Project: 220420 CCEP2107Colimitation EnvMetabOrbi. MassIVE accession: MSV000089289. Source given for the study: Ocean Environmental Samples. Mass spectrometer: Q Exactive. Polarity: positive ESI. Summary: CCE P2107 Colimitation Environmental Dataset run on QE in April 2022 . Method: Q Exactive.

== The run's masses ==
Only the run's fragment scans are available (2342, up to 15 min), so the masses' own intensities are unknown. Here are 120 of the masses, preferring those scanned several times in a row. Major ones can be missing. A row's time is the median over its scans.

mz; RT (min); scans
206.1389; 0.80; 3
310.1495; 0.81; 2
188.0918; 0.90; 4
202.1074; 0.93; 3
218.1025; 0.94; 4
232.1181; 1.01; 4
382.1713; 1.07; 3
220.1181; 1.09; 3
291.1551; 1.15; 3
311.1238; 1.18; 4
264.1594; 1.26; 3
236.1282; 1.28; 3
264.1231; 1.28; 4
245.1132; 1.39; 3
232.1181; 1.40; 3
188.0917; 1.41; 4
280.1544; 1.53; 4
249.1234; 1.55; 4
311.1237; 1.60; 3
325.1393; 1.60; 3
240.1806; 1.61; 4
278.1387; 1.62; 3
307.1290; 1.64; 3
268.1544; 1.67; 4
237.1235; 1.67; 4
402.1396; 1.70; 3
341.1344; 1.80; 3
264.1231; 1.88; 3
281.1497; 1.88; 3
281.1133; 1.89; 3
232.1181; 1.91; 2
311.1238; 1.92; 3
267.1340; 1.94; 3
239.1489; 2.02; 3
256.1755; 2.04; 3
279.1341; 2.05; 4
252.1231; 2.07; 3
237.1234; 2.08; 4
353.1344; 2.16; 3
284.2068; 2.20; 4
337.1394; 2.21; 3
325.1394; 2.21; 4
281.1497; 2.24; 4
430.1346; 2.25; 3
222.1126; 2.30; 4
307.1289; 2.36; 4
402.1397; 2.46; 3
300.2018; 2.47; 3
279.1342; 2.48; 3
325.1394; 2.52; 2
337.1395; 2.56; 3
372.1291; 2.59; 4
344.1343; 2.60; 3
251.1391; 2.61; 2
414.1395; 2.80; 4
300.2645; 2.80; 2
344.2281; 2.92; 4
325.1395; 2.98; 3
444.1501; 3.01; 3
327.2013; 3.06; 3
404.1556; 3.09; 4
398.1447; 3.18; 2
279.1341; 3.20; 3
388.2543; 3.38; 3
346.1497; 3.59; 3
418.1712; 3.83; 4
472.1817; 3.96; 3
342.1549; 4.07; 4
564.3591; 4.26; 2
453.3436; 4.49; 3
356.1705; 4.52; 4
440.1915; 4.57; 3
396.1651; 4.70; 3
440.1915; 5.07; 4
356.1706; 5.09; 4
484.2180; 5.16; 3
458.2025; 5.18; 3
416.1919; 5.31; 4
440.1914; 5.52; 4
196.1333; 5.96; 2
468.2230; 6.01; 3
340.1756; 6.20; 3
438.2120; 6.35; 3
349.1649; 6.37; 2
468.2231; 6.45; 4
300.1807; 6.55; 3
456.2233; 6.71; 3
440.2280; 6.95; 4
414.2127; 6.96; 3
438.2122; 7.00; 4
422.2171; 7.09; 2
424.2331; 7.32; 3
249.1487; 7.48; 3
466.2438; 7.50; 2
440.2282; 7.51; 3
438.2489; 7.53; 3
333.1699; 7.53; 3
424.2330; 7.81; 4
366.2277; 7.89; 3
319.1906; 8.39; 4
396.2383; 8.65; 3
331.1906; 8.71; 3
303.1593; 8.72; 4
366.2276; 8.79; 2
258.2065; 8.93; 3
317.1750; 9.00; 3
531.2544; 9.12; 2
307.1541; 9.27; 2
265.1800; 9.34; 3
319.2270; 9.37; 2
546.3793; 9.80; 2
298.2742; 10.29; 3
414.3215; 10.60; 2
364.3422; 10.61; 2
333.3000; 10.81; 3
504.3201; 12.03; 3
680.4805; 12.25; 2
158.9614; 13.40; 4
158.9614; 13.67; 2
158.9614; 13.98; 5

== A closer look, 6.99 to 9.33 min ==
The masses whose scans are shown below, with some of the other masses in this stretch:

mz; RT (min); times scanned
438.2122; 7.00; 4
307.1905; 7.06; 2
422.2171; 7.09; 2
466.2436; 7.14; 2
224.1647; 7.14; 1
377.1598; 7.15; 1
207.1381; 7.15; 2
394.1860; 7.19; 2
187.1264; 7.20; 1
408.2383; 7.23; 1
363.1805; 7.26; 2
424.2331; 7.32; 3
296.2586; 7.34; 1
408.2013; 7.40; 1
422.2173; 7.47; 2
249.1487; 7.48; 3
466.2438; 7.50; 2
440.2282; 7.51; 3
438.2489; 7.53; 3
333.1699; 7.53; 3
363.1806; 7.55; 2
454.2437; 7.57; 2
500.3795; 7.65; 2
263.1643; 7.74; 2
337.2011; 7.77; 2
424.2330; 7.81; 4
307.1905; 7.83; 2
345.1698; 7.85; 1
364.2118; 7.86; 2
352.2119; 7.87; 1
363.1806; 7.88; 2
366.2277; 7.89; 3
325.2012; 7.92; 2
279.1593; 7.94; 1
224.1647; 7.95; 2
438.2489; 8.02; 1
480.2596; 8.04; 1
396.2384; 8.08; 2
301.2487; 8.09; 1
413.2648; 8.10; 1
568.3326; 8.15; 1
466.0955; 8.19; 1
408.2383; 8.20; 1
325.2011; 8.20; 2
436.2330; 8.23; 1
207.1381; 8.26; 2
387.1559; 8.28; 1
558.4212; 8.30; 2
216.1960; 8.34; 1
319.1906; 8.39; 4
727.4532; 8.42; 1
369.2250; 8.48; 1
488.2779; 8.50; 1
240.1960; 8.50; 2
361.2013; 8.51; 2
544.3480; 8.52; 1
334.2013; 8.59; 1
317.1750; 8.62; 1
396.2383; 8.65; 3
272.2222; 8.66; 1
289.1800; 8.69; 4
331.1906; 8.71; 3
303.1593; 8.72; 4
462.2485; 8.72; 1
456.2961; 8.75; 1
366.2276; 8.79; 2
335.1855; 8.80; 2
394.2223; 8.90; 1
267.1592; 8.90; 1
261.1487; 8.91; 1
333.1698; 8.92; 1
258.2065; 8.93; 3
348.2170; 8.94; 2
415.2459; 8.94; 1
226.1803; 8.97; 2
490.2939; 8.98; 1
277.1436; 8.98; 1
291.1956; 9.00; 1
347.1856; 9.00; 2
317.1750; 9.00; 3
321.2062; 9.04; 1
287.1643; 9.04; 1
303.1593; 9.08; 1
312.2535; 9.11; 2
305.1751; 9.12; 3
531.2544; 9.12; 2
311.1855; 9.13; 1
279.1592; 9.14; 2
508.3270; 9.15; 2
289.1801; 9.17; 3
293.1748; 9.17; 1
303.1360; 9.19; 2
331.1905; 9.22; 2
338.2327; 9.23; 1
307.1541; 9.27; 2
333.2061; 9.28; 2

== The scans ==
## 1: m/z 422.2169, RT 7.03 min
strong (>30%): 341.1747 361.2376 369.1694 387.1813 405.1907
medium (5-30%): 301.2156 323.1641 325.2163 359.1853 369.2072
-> Likely formula C22H28O7 ([M+NH4]+, ion C22H32NO7+).
Assigned peaks: m/z 301.2156 C20H29O2+; m/z 323.1641 C21H23O3+; m/z 341.1747 C21H25O4+; m/z 359.1853 C21H27O5+; m/z 369.1694 C22H25O5+; m/z 387.1813 C22H27O6+; m/z 405.1907 C22H29O7+

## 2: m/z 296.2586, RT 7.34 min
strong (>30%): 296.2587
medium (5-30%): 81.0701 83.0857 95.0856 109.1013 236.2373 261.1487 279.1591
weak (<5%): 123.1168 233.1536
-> Best ion formula, uncertain: C18H34NO2+. This scan alone may not settle the call.
Assigned peaks: m/z 81.0701 C6H9+; m/z 83.0857 C6H11+; m/z 95.0856 C7H11+; m/z 109.1013 C8H13+; m/z 123.1168 C9H15+; m/z 236.2373 C16H30N+; m/z 296.2587 C18H34NO2+ (precursor)

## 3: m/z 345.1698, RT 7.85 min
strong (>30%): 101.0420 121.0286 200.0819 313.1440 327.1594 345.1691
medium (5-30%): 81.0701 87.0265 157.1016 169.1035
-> Composition C20H25O5+; not identified further.
Assigned peaks: m/z 81.0701 C6H9+; m/z 121.0286 C7H5O2+; m/z 157.1016 C12H13+; m/z 313.1440 C19H21O4+; m/z 327.1594 C20H23O4+; m/z 345.1691 C20H25O5+ (precursor)

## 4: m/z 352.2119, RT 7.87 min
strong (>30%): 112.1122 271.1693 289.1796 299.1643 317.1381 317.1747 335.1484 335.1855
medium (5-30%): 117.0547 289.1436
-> Composition C19H30NO5+; not identified further.
Assigned peaks: m/z 117.0547 C5H9O3+; m/z 271.1693 C18H23O2+; m/z 289.1436 C17H21O4+; m/z 289.1796 C18H25O3+; m/z 299.1643 C19H23O3+; m/z 317.1747 C19H25O4+; m/z 335.1855 C19H27O5+

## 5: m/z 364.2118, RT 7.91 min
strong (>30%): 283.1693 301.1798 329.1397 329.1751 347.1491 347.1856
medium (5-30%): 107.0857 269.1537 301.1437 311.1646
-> Likely formula C20H26O5 ([M+NH4]+, ion C20H30NO5+).
Assigned peaks: m/z 107.0857 C8H11+; m/z 269.1537 C18H21O2+; m/z 283.1693 C19H23O2+; m/z 301.1437 C18H21O4+; m/z 301.1798 C19H25O3+; m/z 311.1646 C20H23O3+; m/z 329.1751 C20H25O4+; m/z 347.1856 C20H27O5+

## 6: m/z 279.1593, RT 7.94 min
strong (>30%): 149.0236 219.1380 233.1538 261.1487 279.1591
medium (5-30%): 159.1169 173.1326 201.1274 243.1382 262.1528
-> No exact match. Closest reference: parthenolide, C=C1C(=O)OC2C1CCC(C)=CCCC1(C)OC21 ([M+H]+ 249.1485), shifted by +30.0106 (+CH2O). That gives C16H22O4 ([M+H]+). Treat the relationship as a lead only.
Assigned peaks: m/z 159.1169 C12H15+; m/z 201.1274 C14H17O+; m/z 219.1380 C14H19O2+; m/z 233.1538 C15H21O2+; m/z 243.1382 C16H19O2+; m/z 261.1487 C16H21O3+; m/z 279.1591 C16H23O4+ (precursor)

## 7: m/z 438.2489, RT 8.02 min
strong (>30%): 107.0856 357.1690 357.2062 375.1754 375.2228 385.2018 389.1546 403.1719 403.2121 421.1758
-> Likely formula C23H32O7 ([M+NH4]+, ion C23H36NO7+).
Assigned peaks: m/z 107.0856 C8H11+; m/z 357.1690 C21H25O5+; m/z 357.2062 C22H29O4+; m/z 385.2018 C23H29O5+; m/z 403.2121 C23H31O6+

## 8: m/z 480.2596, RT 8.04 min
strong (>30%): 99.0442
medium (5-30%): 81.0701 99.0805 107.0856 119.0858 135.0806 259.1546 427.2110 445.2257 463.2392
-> Likely formula C25H34O8 ([M+NH4]+, ion C25H38NO8+).
Assigned peaks: m/z 81.0701 C6H9+; m/z 99.0442 C5H7O2+; m/z 99.0805 C6H11O+; m/z 107.0856 C8H11+; m/z 119.0858 C9H11+; m/z 135.0806 C9H11O+; m/z 259.1546 C13H23O5+; m/z 427.2110 C25H31O6+

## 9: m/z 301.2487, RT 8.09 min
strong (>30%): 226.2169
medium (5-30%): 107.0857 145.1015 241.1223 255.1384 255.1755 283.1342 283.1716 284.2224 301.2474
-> Likely formula C16H32N2O3 ([M+H]+, ion C16H33N2O3+).
Assigned peaks: m/z 107.0857 C8H11+; m/z 226.2169 C14H28NO+; m/z 284.2224 C16H30NO3+; m/z 301.2474 C16H33N2O3+ (precursor)
Candidates for C16H32N2O3 [M+H]+, with the chance of each: 2-[2-(dodecanoylamino)ethylamino]acetic acid, CCCCCCCCCCCC(=O)NCCNCC(=O)O 15%; other 85%

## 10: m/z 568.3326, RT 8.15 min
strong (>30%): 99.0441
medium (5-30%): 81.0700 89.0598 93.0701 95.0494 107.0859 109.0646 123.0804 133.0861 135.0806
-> Likely formula C26H46O12 ([M+NH4]+, ion C26H50NO12+).
Assigned peaks: m/z 81.0700 C6H9+; m/z 89.0598 C4H9O2+; m/z 93.0701 C7H9+; m/z 95.0494 C6H7O+; m/z 99.0441 C5H7O2+; m/z 107.0859 C8H11+; m/z 109.0646 C7H9O+; m/z 123.0804 C8H11O+; m/z 135.0806 C9H11O+

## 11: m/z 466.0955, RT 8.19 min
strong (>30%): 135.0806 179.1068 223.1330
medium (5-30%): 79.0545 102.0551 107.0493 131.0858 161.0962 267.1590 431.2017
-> Fragments with one fitting formula: 135.0806 C9H11O+, 131.0858 C10H11+, 107.0493 C7H7O+, 102.0551 C4H8NO2+, 79.0545 C6H7+. Formula candidates: C13H25NO15P+ 0.46; C24H20NO7S+ 0.29; C16H24N3O9S2+ 0.24. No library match.

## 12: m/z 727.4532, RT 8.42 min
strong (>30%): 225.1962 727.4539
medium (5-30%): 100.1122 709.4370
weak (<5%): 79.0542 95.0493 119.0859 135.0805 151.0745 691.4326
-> Fragments with one fitting formula: 135.0805 C9H11O+, 119.0859 C9H11+, 100.1122 C6H14N+, 95.0493 C6H7O+, 79.0542 C6H7+. Formula candidates: C41H63N2O9+ 0.14. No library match.

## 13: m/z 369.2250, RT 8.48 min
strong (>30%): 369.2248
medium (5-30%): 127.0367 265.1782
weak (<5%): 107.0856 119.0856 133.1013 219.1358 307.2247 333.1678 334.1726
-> Best ion formula, uncertain: C18H34NaO6+.
Assigned peaks: m/z 107.0856 C8H11+; m/z 119.0856 C9H11+; m/z 127.0367 C4H8NaO3+; m/z 219.1358 C12H20NaO2+; m/z 265.1782 C14H26NaO3+; m/z 307.2247 C17H32NaO3+; m/z 369.2248 C18H34NaO6+ (precursor)

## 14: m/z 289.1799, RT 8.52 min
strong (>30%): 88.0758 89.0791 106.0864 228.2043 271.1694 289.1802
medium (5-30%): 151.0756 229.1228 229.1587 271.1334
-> Composition C18H25O3+; not identified further.
Assigned peaks: m/z 151.0756 C9H11O2+; m/z 229.1228 C15H17O2+; m/z 229.1587 C16H21O+; m/z 271.1694 C18H23O2+; m/z 289.1802 C18H25O3+ (precursor)

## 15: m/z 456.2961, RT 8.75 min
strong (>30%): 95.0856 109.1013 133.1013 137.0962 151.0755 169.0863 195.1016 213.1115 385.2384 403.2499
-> Likely formula C24H38O7 ([M+NH4]+, ion C24H42NO7+).
Assigned peaks: m/z 95.0856 C7H11+; m/z 109.1013 C8H13+; m/z 137.0962 C9H13O+; m/z 151.0755 C9H11O2+; m/z 169.0863 C9H13O3+; m/z 195.1016 C11H15O3+; m/z 213.1115 C11H17O4+; m/z 385.2384 C24H33O4+

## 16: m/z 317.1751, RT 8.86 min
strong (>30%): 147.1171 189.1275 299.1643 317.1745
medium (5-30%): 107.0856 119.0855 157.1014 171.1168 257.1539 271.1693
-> Composition C19H25O4+; not identified further.
Assigned peaks: m/z 107.0856 C8H11+; m/z 119.0855 C9H11+; m/z 147.1171 C11H15+; m/z 157.1014 C12H13+; m/z 171.1168 C13H15+; m/z 189.1275 C13H17O+; m/z 257.1539 C17H21O2+; m/z 271.1693 C18H23O2+; m/z 299.1643 C19H23O3+; m/z 317.1745 C19H25O4+ (precursor)

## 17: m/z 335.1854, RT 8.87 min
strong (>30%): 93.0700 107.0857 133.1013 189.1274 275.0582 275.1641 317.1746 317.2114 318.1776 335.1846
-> Composition C19H27O5+; not identified further.
Assigned peaks: m/z 93.0700 C7H9+; m/z 107.0857 C8H11+; m/z 189.1274 C13H17O+; m/z 275.1641 C17H23O3+; m/z 317.1746 C19H25O4+; m/z 335.1846 C19H27O5+ (precursor)

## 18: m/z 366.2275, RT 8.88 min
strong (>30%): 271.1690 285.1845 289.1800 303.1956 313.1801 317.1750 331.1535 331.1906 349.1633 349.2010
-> Likely formula C20H28O5 ([M+NH4]+, ion C20H32NO5+).
Assigned peaks: m/z 271.1690 C18H23O2+; m/z 285.1845 C19H25O2+; m/z 289.1800 C18H25O3+; m/z 303.1956 C19H27O3+; m/z 313.1801 C20H25O3+; m/z 317.1750 C19H25O4+; m/z 331.1906 C20H27O4+; m/z 349.2010 C20H29O5+

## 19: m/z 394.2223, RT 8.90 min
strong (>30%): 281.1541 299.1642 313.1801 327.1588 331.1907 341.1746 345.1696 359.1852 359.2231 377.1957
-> Likely formula C21H28O6 ([M+NH4]+, ion C21H32NO6+).
Assigned peaks: m/z 281.1541 C19H21O2+; m/z 299.1642 C19H23O3+; m/z 313.1801 C20H25O3+; m/z 327.1588 C20H23O4+; m/z 331.1907 C20H27O4+; m/z 341.1746 C21H25O4+; m/z 345.1696 C20H25O5+; m/z 359.1852 C21H27O5+; m/z 377.1957 C21H29O6+

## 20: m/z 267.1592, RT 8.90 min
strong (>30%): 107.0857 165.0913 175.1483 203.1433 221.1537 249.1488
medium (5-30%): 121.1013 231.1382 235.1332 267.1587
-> Composition C15H23O4+; not identified further. Likely class: Prenol lipids.
Assigned peaks: m/z 107.0857 C8H11+; m/z 165.0913 C10H13O2+; m/z 175.1483 C13H19+; m/z 203.1433 C14H19O+; m/z 221.1537 C14H21O2+; m/z 231.1382 C15H19O2+; m/z 235.1332 C14H19O3+; m/z 249.1488 C15H21O3+; m/z 267.1587 C15H23O4+ (precursor)

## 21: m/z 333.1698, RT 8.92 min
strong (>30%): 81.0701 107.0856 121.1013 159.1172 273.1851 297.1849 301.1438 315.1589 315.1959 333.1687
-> Composition C19H25O5+; not identified further. This scan alone may not settle the call.
Assigned peaks: m/z 81.0701 C6H9+; m/z 107.0856 C8H11+; m/z 159.1172 C12H15+; m/z 301.1438 C18H21O4+; m/z 315.1589 C19H23O4+; m/z 333.1687 C19H25O5+ (precursor)

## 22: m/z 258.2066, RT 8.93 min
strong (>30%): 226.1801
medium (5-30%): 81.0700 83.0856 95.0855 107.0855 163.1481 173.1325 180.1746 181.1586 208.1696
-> Composition C14H28NO3+; not identified further. Likely class: Fatty Acyls.
Assigned peaks: m/z 81.0700 C6H9+; m/z 83.0856 C6H11+; m/z 95.0855 C7H11+; m/z 107.0855 C8H11+; m/z 163.1481 C12H19+; m/z 173.1325 C13H17+; m/z 180.1746 C12H22N+; m/z 181.1586 C12H21O+; m/z 208.1696 C13H22NO+; m/z 226.1801 C13H24NO2+

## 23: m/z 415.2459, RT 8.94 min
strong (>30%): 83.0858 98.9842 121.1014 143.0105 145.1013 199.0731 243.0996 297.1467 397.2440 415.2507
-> [M+H]+ of C18H39O8P; probably bis(2-butoxyethyl) 2-(3-hydroxybutoxy)ethyl phosphate, CCCCOCCOP(=O)(OCCOCCCC)OCCOCCC(C)O or a near isomer.
Assigned peaks: m/z 83.0858 C6H11+; m/z 98.9842 H4O4P+; m/z 143.0105 C2H8O5P+; m/z 199.0731 C6H16O5P+; m/z 243.0996 C8H20O6P+; m/z 297.1467 C12H26O6P+; m/z 415.2507 C18H40O8P+ (precursor)

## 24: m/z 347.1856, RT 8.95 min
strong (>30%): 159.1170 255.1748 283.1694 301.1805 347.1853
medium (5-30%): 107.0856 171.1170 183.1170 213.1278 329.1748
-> Composition C20H27O5+; not identified further.
Assigned peaks: m/z 107.0856 C8H11+; m/z 159.1170 C12H15+; m/z 171.1170 C13H15+; m/z 183.1170 C14H15+; m/z 213.1278 C15H17O+; m/z 255.1748 C18H23O+; m/z 283.1694 C19H23O2+; m/z 301.1805 C19H25O3+; m/z 329.1748 C20H25O4+; m/z 347.1853 C20H27O5+ (precursor)

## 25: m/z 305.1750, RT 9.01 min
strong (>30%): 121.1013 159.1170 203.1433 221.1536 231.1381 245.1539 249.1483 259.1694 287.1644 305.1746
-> Composition C18H25O4+; not identified further.
Assigned peaks: m/z 159.1170 C12H15+; m/z 203.1433 C14H19O+; m/z 221.1536 C14H21O2+; m/z 231.1381 C15H19O2+; m/z 245.1539 C16H21O2+; m/z 249.1483 C15H21O3+; m/z 259.1694 C17H23O2+; m/z 287.1644 C18H23O3+; m/z 305.1746 C18H25O4+ (precursor)

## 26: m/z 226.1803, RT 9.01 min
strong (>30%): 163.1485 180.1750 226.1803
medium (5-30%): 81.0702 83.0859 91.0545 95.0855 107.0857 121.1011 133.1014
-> Composition C13H24NO2+; not identified further.
Assigned peaks: m/z 81.0702 C6H9+; m/z 83.0859 C6H11+; m/z 91.0545 C7H7+; m/z 95.0855 C7H11+; m/z 107.0857 C8H11+; m/z 163.1485 C12H19+; m/z 180.1750 C12H22N+; m/z 226.1803 C13H24NO2+ (precursor)

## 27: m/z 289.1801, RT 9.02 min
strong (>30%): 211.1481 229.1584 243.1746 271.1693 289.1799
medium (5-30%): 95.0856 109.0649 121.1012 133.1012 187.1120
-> Composition C18H25O3+; not identified further.
Assigned peaks: m/z 95.0856 C7H11+; m/z 109.0649 C7H9O+; m/z 187.1120 C13H15O+; m/z 211.1481 C16H19+; m/z 229.1584 C16H21O+; m/z 243.1746 C17H23O+; m/z 271.1693 C18H23O2+; m/z 289.1799 C18H25O3+ (precursor)

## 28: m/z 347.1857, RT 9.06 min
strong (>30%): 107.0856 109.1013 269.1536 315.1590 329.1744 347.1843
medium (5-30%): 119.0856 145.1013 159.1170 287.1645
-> Composition C20H27O5+; not identified further.
Assigned peaks: m/z 107.0856 C8H11+; m/z 109.1013 C8H13+; m/z 119.0856 C9H11+; m/z 159.1170 C12H15+; m/z 269.1536 C18H21O2+; m/z 287.1645 C18H23O3+; m/z 315.1590 C19H23O4+; m/z 329.1744 C20H25O4+; m/z 347.1843 C20H27O5+ (precursor)

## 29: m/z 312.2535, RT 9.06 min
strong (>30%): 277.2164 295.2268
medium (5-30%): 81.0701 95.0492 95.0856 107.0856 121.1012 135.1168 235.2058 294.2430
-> Composition C18H34NO3+; not identified further.
Assigned peaks: m/z 81.0701 C6H9+; m/z 95.0492 C6H7O+; m/z 95.0856 C7H11+; m/z 107.0856 C8H11+; m/z 135.1168 C10H15+; m/z 235.2058 C16H27O+; m/z 277.2164 C18H29O2+; m/z 294.2430 C18H32NO2+; m/z 295.2268 C18H31O3+

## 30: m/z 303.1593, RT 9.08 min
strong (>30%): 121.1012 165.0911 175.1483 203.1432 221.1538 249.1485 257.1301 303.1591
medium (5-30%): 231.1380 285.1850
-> Composition C18H23O4+; not identified further.
Assigned peaks: m/z 165.0911 C10H13O2+; m/z 175.1483 C13H19+; m/z 203.1432 C14H19O+; m/z 221.1538 C14H21O2+; m/z 231.1380 C15H19O2+; m/z 249.1485 C15H21O3+; m/z 303.1591 C18H23O4+ (precursor)

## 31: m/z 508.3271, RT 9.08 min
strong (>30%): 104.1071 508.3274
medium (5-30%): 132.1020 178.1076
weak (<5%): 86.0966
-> Composition C28H46NO7+; not identified further.
Assigned peaks: m/z 86.0966 C5H12N+; m/z 104.1071 C5H14NO+; m/z 132.1020 C6H14NO2+; m/z 178.1076 C7H16NO4+; m/z 508.3274 C28H46NO7+ (precursor)

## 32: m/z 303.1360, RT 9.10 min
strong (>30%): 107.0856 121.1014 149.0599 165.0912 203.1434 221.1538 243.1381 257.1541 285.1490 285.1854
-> Composition C15H24ClO4+; not identified further. Another ion of the same compound would help confirm this.
Assigned peaks: m/z 107.0856 C8H11+; m/z 149.0599 C9H9O2+; m/z 165.0912 C10H13O2+; m/z 203.1434 C14H19O+; m/z 221.1538 C14H21O2+

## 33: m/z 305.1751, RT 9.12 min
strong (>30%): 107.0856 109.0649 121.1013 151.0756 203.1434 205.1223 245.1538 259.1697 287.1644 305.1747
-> Composition C18H25O4+; not identified further.
Assigned peaks: m/z 107.0856 C8H11+; m/z 109.0649 C7H9O+; m/z 151.0756 C9H11O2+; m/z 203.1434 C14H19O+; m/z 205.1223 C13H17O2+; m/z 245.1538 C16H21O2+; m/z 259.1697 C17H23O2+; m/z 287.1644 C18H23O3+; m/z 305.1747 C18H25O4+ (precursor)

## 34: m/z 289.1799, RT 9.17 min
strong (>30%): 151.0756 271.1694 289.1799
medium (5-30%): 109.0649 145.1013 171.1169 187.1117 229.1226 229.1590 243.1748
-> Composition C18H25O3+; not identified further.
Assigned peaks: m/z 109.0649 C7H9O+; m/z 151.0756 C9H11O2+; m/z 171.1169 C13H15+; m/z 187.1117 C13H15O+; m/z 229.1226 C15H17O2+; m/z 229.1590 C16H21O+; m/z 243.1748 C17H23O+; m/z 271.1694 C18H23O2+; m/z 289.1799 C18H25O3+ (precursor)

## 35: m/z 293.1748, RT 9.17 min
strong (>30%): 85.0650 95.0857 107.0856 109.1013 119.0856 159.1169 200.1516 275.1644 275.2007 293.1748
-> Composition C17H25O4+; not identified further.
Assigned peaks: m/z 85.0650 C5H9O+; m/z 95.0857 C7H11+; m/z 107.0856 C8H11+; m/z 109.1013 C8H13+; m/z 119.0856 C9H11+; m/z 159.1169 C12H15+; m/z 275.1644 C17H23O3+; m/z 293.1748 C17H25O4+ (precursor)

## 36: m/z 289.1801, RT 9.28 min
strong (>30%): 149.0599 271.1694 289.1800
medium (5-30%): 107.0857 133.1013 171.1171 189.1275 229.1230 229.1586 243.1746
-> Composition C18H25O3+; not identified further.
Assigned peaks: m/z 107.0857 C8H11+; m/z 149.0599 C9H9O2+; m/z 171.1171 C13H15+; m/z 189.1275 C13H17O+; m/z 229.1230 C15H17O2+; m/z 229.1586 C16H21O+; m/z 243.1746 C17H23O+; m/z 271.1694 C18H23O2+; m/z 289.1800 C18H25O3+ (precursor)

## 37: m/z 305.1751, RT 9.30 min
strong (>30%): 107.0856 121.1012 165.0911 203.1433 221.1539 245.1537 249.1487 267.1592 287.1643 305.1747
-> Composition C18H25O4+; not identified further.
Assigned peaks: m/z 107.0856 C8H11+; m/z 165.0911 C10H13O2+; m/z 203.1433 C14H19O+; m/z 221.1539 C14H21O2+; m/z 245.1537 C16H21O2+; m/z 249.1487 C15H21O3+; m/z 267.1592 C15H23O4+; m/z 287.1643 C18H23O3+; m/z 305.1747 C18H25O4+ (precursor)

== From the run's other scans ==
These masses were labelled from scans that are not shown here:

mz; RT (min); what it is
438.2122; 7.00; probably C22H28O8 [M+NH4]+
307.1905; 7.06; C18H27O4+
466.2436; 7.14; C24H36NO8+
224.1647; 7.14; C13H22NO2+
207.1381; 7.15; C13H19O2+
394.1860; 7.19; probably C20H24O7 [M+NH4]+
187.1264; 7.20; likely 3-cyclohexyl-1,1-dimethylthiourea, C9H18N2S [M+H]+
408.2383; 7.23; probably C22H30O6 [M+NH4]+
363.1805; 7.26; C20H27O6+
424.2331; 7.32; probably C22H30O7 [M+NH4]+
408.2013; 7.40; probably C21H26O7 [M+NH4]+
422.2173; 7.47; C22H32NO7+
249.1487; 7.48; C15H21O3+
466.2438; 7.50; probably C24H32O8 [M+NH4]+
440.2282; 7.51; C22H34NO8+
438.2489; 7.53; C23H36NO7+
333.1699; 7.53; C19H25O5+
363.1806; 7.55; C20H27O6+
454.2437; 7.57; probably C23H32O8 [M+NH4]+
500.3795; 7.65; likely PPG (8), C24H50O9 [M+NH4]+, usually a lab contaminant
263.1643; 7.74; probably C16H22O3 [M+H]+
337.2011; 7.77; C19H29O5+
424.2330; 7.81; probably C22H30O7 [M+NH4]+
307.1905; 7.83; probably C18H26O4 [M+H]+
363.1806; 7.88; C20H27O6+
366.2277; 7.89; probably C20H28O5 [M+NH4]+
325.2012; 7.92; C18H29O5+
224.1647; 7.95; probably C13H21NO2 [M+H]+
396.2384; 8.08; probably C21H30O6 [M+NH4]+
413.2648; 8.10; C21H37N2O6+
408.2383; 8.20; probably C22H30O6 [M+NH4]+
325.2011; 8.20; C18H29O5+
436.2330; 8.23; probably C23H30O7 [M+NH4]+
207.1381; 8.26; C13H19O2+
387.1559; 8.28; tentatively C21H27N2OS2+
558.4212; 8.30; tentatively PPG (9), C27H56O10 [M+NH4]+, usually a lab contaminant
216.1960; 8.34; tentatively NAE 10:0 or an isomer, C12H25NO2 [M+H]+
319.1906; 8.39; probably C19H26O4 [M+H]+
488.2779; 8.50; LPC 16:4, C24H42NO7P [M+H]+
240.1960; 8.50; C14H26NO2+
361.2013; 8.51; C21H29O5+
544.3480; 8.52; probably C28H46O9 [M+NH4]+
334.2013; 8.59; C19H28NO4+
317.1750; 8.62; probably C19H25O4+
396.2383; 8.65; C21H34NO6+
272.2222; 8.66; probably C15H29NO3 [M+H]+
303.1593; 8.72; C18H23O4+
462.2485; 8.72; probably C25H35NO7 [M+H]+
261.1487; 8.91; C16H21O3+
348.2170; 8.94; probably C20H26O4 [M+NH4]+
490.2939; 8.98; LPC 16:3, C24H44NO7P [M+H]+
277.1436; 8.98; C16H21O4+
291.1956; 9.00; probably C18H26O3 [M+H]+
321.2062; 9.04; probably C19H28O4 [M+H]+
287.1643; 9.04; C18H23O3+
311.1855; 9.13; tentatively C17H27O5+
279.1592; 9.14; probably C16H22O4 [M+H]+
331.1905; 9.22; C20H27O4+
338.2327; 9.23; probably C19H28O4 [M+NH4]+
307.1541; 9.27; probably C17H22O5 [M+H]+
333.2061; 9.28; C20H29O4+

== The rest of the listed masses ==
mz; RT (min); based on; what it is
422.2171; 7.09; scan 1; probably C22H28O7 [M+NH4]+
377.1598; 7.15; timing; probably [M+H]+ of the molecule that gives 394.1860 (C20H24O7)
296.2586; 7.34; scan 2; tentatively C18H34NO2+
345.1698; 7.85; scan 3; C20H25O5+
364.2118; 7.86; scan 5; probably C20H26O5 [M+NH4]+
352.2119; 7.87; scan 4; C19H30NO5+
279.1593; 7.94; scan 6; probably C16H22O4 [M+H]+
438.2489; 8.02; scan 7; probably C23H32O7 [M+NH4]+
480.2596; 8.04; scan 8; probably C25H34O8 [M+NH4]+
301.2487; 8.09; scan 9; probably C16H32N2O3 [M+H]+
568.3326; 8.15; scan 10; probably C26H46O12 [M+NH4]+
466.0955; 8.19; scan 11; unknown
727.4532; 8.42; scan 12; unknown
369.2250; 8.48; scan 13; tentatively C18H34NaO6+
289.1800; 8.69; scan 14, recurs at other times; C18H25O3+ (perhaps background, or a peak's tail)
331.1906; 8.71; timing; probably [M+H-H2O]+ of the molecule that gives 366.2276 (C20H28O5)
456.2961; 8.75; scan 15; probably C24H38O7 [M+NH4]+
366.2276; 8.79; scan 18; probably C20H28O5 [M+NH4]+
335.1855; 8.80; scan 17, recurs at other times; C19H27O5+ (perhaps background, or a peak's tail)
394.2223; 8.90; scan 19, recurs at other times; probably C21H28O6 [M+NH4]+ (perhaps background, or a peak's tail)
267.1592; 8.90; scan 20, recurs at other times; C15H23O4+ (perhaps background, or a peak's tail)
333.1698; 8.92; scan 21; probably C19H25O5+
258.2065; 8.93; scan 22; C14H28NO3+
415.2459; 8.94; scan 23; likely bis(2-butoxyethyl) 2-(3-hydroxybutoxy)ethyl phosphate or an isomer, C18H39O8P [M+H]+, usually a lab contaminant
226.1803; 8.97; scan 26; C13H24NO2+
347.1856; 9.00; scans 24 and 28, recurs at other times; C20H27O5+ (perhaps background, or a peak's tail)
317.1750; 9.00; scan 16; C19H25O4+
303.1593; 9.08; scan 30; C18H23O4+
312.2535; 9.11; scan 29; C18H34NO3+
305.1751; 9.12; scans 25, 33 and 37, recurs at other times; C18H25O4+ (perhaps background, or a peak's tail)
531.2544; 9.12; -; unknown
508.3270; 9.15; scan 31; C28H46NO7+
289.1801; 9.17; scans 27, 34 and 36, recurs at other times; C18H25O3+ (perhaps background, or a peak's tail)
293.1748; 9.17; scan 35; C17H25O4+
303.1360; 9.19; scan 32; probably C15H24ClO4+

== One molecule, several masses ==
- At 7.19 min, 2 masses probably come from one molecule, C20H24O7: 394.1860 [M+NH4]+ and 377.1598 [M+H]+.
- At 8.79 min, 2 masses probably come from one molecule, C20H28O5: 366.2276 [M+NH4]+ and 331.1906 [M+H-H2O]+.